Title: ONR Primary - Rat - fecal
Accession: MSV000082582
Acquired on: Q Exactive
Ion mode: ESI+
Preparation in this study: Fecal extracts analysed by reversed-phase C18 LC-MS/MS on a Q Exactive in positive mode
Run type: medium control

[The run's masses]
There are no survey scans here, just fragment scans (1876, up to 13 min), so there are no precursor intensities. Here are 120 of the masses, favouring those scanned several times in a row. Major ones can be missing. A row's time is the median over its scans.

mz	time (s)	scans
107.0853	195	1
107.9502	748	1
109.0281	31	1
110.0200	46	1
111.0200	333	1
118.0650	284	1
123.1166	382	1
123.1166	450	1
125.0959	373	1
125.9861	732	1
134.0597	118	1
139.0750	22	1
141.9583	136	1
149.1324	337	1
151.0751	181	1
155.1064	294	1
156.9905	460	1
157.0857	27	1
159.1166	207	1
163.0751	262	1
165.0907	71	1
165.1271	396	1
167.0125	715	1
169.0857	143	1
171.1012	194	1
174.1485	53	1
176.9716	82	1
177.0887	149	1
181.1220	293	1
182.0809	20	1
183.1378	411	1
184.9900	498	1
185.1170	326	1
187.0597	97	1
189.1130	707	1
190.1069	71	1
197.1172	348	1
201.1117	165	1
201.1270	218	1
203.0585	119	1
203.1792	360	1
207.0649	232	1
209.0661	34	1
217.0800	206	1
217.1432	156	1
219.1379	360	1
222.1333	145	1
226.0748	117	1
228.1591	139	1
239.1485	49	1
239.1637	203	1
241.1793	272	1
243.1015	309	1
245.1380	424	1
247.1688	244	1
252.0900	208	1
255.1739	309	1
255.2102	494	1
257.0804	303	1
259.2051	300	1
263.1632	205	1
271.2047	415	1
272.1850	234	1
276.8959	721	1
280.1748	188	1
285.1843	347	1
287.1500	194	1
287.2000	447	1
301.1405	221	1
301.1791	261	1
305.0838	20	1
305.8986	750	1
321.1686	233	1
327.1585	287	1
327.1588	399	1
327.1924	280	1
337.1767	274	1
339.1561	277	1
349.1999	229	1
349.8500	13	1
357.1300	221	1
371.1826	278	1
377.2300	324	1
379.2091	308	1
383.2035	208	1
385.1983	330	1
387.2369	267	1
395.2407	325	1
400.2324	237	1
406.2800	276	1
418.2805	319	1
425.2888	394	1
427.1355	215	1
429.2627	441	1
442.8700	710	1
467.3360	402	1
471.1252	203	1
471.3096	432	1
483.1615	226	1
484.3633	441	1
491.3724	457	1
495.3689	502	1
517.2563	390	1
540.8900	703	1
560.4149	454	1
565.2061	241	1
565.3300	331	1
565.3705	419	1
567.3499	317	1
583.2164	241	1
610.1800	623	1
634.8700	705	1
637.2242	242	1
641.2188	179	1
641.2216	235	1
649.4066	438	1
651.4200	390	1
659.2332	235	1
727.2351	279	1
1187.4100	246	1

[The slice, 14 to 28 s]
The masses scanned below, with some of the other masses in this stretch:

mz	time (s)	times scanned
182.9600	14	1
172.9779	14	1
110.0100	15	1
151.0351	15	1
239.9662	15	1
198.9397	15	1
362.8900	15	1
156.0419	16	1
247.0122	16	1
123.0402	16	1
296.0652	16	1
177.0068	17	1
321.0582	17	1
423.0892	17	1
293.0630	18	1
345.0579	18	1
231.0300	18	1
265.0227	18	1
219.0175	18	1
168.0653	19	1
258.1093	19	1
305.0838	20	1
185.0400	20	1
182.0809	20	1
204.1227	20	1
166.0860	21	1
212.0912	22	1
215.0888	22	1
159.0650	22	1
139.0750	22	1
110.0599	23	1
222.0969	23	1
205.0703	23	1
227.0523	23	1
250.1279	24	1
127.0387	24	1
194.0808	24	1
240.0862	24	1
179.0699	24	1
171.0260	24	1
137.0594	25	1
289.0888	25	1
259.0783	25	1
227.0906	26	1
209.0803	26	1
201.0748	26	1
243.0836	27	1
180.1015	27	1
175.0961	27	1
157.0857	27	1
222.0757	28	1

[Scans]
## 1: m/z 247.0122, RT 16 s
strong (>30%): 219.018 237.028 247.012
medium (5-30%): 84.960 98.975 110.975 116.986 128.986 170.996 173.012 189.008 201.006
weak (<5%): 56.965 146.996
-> Reads as calcium adduct ion (CaC7H11O7+). Estimated probability 0.86.

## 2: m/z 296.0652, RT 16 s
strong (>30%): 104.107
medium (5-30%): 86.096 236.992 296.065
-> Best structure, with high confidence: Glycero-3-phosphocholine, C[N+](C)(C)CCOP(=O)([O-])OCC(O)CO (C8H20NO6P, [M+K]+). Estimated probability 0.95. Class: Glycerophospholipids.
Possible structures for C8H20NO6P [M+K]+ (probability): Glycero-3-phosphocholine, C[N+](C)(C)CCOP(=O)([O-])OCC(O)CO 0.95 | other 0.05
Peak formulas, by exact mass: 86.096 C5H12N+ | 104.107 C5H14NO+ choline | 236.992 C5H11KO6P+ from *CCOP(=O)([O-])OCC(O)CO | 296.065 C8H20KNO6P+ (precursor)

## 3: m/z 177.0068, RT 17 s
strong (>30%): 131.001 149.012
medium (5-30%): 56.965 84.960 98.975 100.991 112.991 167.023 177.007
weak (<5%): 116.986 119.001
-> Reads as calcium adduct ion (CaC4H9O5+). Estimated probability 0.97.

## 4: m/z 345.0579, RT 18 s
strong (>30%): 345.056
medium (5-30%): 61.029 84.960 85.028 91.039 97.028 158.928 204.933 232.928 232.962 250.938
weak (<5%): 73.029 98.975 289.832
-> By mass alone: 97.028 C5H5O2+, 91.039 C3H7O3+, 85.028 C4H5O2+, 73.029 C3H5O2+, 61.029 C2H5O2+.

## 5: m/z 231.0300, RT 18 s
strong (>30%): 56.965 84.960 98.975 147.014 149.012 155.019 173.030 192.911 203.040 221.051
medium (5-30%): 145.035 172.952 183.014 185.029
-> No annotation.

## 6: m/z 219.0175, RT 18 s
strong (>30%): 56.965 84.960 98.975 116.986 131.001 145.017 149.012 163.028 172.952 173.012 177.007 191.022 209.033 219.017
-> Precursor loses CO to 191.022, CH2O2 to 173.012, C2H2O3 to 145.017, C6H10O5 to 56.965.

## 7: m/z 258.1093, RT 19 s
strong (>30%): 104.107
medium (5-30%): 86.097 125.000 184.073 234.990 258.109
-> Comes out with scan 2, and together they fit one molecule, C8H20NO6P, as [M+K]+ there and [M+H]+ here. Without that clue: [M]+, C8H21NO6P, C[N+](C)(C)CCOP(=O)(O)OCC(O)CO, Glycero-3-phosphocholine [level 2] A positional isomer or stereoisomer could give the same spectrum. Belongs to Lipids and lipid-like molecules / Glycerophospholipids.
Peak formulas, by exact mass: 86.097 C5H12N+ | 104.107 C5H14NO+ | 125.000 C2H6O4P+ | 184.073 C5H15NO4P+ (loss of C3H6O2) | 258.109 C8H21NO6P+ (precursor)

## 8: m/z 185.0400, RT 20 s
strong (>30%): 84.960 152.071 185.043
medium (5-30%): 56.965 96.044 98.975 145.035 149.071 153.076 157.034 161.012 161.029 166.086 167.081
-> No confident match or formula.

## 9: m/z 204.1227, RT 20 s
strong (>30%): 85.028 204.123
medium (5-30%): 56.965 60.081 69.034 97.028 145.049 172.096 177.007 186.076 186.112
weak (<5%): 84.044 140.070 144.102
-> Ion formula C9H18NO4+; adduct and structure open. Estimated probability 1.00.
Peak formulas, by exact mass: 60.081 C3H10N+ | 69.034 C4H5O+ | 84.044 C4H6NO+ | 85.028 C4H5O2+ | 97.028 C5H5O2+ | 140.070 C7H10NO2+ | 144.102 C7H14NO2+ (loss of C2H4O2) | 145.049 C6H9O4+ (loss of C3H9N) | 172.096 C8H14NO3+ (loss of CH4O) | 186.112 C9H16NO3+ (loss of H2O) | 204.123 C9H18NO4+ (precursor)

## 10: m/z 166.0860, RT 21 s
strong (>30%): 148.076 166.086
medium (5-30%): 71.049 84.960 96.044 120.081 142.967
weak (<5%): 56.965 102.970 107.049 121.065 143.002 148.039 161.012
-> Likely formula C9H11NO2 ([M+H]+, ion C9H12NO2+). Estimated probability 0.78.
Peak formulas, by exact mass: 71.049 C4H7O+ (loss of C5H5NO) | 96.044 C5H6NO+ (loss of C4H6O) | 107.049 C7H7O+ (loss of C2H5NO) | 120.081 C8H10N+ (loss of CH2O2) | 121.065 C8H9O+ (loss of CH3NO) | 148.076 C9H10NO+ (loss of H2O) | 166.086 C9H12NO2+ (precursor)

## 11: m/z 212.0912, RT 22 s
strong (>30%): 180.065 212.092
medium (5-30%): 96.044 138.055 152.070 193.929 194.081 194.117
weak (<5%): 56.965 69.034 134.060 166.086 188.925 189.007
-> Ion formula C10H14NO4+; adduct and structure open. Estimated probability 0.99.
Peak formulas, by exact mass: 69.034 C4H5O+ | 96.044 C5H6NO+ | 134.060 C8H8NO+ (loss of C2H6O3) | 138.055 C7H8NO2+ (loss of C3H6O2) | 152.070 C8H10NO2+ (loss of C2H4O2) | 166.086 C9H12NO2+ (loss of CH2O2) | 180.065 C9H10NO3+ (loss of CH4O) | 194.081 C10H12NO3+ (loss of H2O) | 212.092 C10H14NO4+ (precursor)

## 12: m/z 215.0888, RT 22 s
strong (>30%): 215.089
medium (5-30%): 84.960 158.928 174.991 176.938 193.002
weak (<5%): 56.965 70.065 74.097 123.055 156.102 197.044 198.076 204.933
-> By mass alone: 123.055 C6H7N2O+, 70.065 C4H8N+.

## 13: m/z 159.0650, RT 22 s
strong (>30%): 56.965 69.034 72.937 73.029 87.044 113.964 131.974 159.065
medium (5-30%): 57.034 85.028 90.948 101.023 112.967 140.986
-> Tentative composition C7H11O4+.

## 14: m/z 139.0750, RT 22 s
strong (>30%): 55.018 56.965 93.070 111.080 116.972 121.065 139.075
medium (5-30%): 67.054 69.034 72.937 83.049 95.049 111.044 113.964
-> Ion formula C8H11O2+; adduct and structure open. Estimated probability 0.99.
Peak formulas, by exact mass: 55.018 C3H3O+ (loss of C5H8O) | 67.054 C5H7+ (loss of C3H4O2) | 69.034 C4H5O+ (loss of C4H6O) | 83.049 C5H7O+ (loss of C3H4O) | 93.070 C7H9+ (loss of CH2O2) | 95.049 C6H7O+ (loss of C2H4O) | 111.044 C6H7O2+ (loss of C2H4) | 111.080 C7H11O+ (loss of CO) | 121.065 C8H9O+ (loss of H2O) | 139.075 C8H11O2+ (precursor)

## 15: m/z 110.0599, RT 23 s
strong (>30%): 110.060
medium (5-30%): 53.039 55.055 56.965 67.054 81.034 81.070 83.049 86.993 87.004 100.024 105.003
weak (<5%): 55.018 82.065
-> Tentative composition C6H8NO+.

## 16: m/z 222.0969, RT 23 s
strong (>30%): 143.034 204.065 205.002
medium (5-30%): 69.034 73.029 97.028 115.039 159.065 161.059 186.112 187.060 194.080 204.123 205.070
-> Tentative composition C8H16NO6+.

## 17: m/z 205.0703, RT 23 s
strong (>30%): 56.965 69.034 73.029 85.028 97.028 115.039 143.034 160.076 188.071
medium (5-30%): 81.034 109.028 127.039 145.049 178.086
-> Ion formula C8H13O6+; adduct and structure open. Estimated probability 0.99.
Peak formulas, by exact mass: 69.034 C4H5O+ | 73.029 C3H5O2+ | 81.034 C5H5O+ | 85.028 C4H5O2+ | 97.028 C5H5O2+ | 109.028 C6H5O2+ | 115.039 C5H7O3+ (loss of C3H6O3) | 127.039 C6H7O3+ (loss of C2H6O3) | 143.034 C6H7O4+ (loss of C2H6O2) | 145.049 C6H9O4+ (loss of C2H4O2)

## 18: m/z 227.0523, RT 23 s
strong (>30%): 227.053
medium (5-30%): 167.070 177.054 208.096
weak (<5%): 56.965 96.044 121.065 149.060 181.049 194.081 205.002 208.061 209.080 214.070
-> Tentative composition C8H12NaO6+. This ion alone may not settle the call.

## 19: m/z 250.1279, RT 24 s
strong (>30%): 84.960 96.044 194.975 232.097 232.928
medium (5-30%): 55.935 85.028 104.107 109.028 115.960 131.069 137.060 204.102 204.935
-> Tentative composition C10H20NO6+. This scan alone may not settle the call.

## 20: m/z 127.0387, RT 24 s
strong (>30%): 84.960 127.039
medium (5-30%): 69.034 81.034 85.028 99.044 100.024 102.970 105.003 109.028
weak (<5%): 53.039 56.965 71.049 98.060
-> Ion formula C6H7O3+; adduct and structure open.

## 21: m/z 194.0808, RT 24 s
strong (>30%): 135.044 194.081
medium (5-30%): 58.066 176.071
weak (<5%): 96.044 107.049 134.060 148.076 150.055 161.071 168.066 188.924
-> Ion formula C10H12NO3+; adduct and structure open. Estimated probability 1.00.
Peak formulas, by exact mass: 58.066 C3H8N+ | 96.044 C5H6NO+ (loss of C5H6O2) | 107.049 C7H7O+ (loss of C3H5NO2) | 134.060 C8H8NO+ (loss of C2H4O2) | 135.044 C8H7O2+ (loss of C2H5NO) | 148.076 C9H10NO+ (loss of CH2O2) | 150.055 C8H8NO2+ (loss of C2H4O) | 168.066 C8H10NO3+ (loss of C2H2) | 176.071 C10H10NO2+ (loss of H2O) | 194.081 C10H12NO3+ (precursor)

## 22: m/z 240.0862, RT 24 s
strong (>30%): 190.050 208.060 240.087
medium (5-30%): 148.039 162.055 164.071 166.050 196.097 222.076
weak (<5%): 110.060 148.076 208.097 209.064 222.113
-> Likely formula C11H13NO5 ([M+H]+, ion C11H14NO5+). Estimated probability 0.86.
Peak formulas, by exact mass: 110.060 C6H8NO+ | 148.039 C8H6NO2+ (loss of C3H8O3) | 148.076 C9H10NO+ (loss of C2H4O4) | 162.055 C9H8NO2+ (loss of C2H6O3) | 164.071 C9H10NO2+ (loss of C2H4O3) | 166.050 C8H8NO3+ (loss of C3H6O2) | 190.050 C10H8NO3+ | 196.097 C10H14NO3+ (loss of CO2) | 208.060 C10H10NO4+ (loss of CH4O) | 222.076 C11H12NO4+ (loss of H2O) | 240.087 C11H14NO5+ (precursor)

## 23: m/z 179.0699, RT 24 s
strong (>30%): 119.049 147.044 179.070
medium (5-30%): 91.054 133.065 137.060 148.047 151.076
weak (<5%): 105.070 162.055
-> Ion formula C10H11O3+; adduct and structure open. Estimated probability 1.00. Class: Cinnamic acids and derivatives.
Peak formulas, by exact mass: 91.054 C7H7+ (loss of C3H4O3) | 105.070 C8H9+ (loss of C2H2O3) | 119.049 C8H7O+ (loss of C2H4O2) | 133.065 C9H9O+ (loss of CH2O2) | 137.060 C8H9O2+ (loss of C2H2O) | 147.044 C9H7O2+ (loss of CH4O) | 151.076 C9H11O2+ (loss of CO) | 179.070 C10H11O3+ (precursor)

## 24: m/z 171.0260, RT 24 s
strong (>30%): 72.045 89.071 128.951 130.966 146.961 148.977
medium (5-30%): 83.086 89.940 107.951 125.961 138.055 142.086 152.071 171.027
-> No annotation.

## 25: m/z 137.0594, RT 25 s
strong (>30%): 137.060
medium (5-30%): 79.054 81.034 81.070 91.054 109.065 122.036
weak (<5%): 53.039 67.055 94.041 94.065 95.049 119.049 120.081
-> Formula only (level 4): ion C8H9O2+; adduct uncertain.
Peak formulas, by exact mass: 53.039 C4H5+ (loss of C4H4O2) | 67.055 C5H7+ (loss of C3H2O2) | 79.054 C6H7+ (loss of C2H2O2) | 81.034 C5H5O+ (loss of C3H4O) | 81.070 C6H9+ (loss of C2O2) | 91.054 C7H7+ (loss of CH2O2) | 94.041 C6H6O+• | 95.049 C6H7O+ (loss of C2H2O) | 109.065 C7H9O+ (loss of CO) | 119.049 C8H7O+ (loss of H2O) | 122.036 C7H6O2+• | 137.060 C8H9O2+ (precursor)

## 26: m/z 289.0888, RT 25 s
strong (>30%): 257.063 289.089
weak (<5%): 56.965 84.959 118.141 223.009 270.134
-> Precursor loses CH4O to 257.063. Ranked ion formulas (unconfirmed): C16H17O3S+, score 0.09.

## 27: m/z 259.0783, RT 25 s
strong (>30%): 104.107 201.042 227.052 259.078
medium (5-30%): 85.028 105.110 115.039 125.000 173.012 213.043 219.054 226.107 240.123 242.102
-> Precursor loses CH4O to 227.052. By mass alone: 115.039 C5H7O3+, 85.028 C4H5O2+.

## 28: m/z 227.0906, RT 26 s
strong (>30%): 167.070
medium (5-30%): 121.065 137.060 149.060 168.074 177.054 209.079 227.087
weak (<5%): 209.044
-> Likely formula C11H14O5 ([M+H]+, ion C11H15O5+). Estimated probability 0.97.
Peak formulas, by exact mass: 121.065 C8H9O+ | 137.060 C8H9O2+ (loss of C3H6O3) | 149.060 C9H9O2+ (loss of C2H6O3) | 167.070 C9H11O3+ (loss of C2H4O2) | 177.054 C10H9O3+

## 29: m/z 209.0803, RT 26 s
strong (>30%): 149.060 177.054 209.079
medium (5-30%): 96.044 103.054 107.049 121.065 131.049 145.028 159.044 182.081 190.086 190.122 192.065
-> Appears at about the same time as scan 28, and together they fit one molecule, C11H14O5, as [M+H]+ there and [M+H-H2O]+ here. That would make the ion C11H13O4+.
Peak formulas, by exact mass: 103.054 C8H7+ | 107.049 C7H7O+ | 121.065 C8H9O+ (loss of C3H4O3) | 131.049 C9H7O+ (loss of C2H6O3) | 145.028 C9H5O2+ | 149.060 C9H9O2+ (loss of C2H4O2) | 159.044 C10H7O2+ | 177.054 C10H9O3+ (loss of CH4O) | 209.079 C11H13O4+ (precursor)

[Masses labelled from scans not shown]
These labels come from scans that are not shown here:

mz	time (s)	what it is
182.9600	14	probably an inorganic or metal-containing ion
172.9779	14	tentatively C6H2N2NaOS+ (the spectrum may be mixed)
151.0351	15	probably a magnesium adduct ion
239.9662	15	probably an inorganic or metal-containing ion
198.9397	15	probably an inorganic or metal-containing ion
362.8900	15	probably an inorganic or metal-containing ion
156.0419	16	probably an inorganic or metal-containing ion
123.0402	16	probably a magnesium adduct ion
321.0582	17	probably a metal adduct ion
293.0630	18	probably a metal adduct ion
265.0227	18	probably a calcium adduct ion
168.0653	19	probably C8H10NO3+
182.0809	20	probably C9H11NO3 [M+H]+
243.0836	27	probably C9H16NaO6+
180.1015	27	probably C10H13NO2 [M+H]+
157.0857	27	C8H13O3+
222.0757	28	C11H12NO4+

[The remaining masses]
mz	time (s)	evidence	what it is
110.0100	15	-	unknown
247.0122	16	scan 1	probably a calcium adduct ion
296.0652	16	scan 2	Glycero-3-phosphocholine, C8H20NO6P [M+K]+
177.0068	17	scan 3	probably a calcium adduct ion
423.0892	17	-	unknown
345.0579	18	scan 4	unknown
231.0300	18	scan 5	unknown
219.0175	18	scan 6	unknown
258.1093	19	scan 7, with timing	putatively Glycero-3-phosphocholine, C8H21NO6P [M]+, though it may just be [M+H]+ of the molecule that gives 296.0652 (Glycero-3-phosphocholine)
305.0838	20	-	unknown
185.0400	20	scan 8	unknown
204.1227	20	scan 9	C9H18NO4+
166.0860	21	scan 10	probably C9H11NO2 [M+H]+
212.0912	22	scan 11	C10H14NO4+
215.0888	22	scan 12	unknown
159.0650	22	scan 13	tentatively C7H11O4+
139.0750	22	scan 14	C8H11O2+
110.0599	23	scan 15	tentatively C6H8NO+
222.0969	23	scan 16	tentatively C8H16NO6+
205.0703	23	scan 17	C8H13O6+
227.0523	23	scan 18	tentatively C8H12NaO6+
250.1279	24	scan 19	tentatively C10H20NO6+
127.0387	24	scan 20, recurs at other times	probably C6H7O3+ (perhaps background, or a peak's tail)
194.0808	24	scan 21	C10H12NO3+
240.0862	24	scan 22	probably C11H13NO5 [M+H]+
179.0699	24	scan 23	C10H11O3+
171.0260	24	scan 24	unknown
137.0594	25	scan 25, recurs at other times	C8H9O2+ (perhaps background, or a peak's tail)
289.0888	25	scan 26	unknown
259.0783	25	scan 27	unknown
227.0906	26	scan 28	probably C11H14O5 [M+H]+
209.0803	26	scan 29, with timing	probably [M+H-H2O]+ of the molecule that gives 227.0906 (C11H14O5)
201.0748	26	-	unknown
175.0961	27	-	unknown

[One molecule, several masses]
- At 26 s, 2 masses probably come from one molecule, C11H14O5: 227.0906 [M+H]+ and 209.0803 [M+H-H2O]+.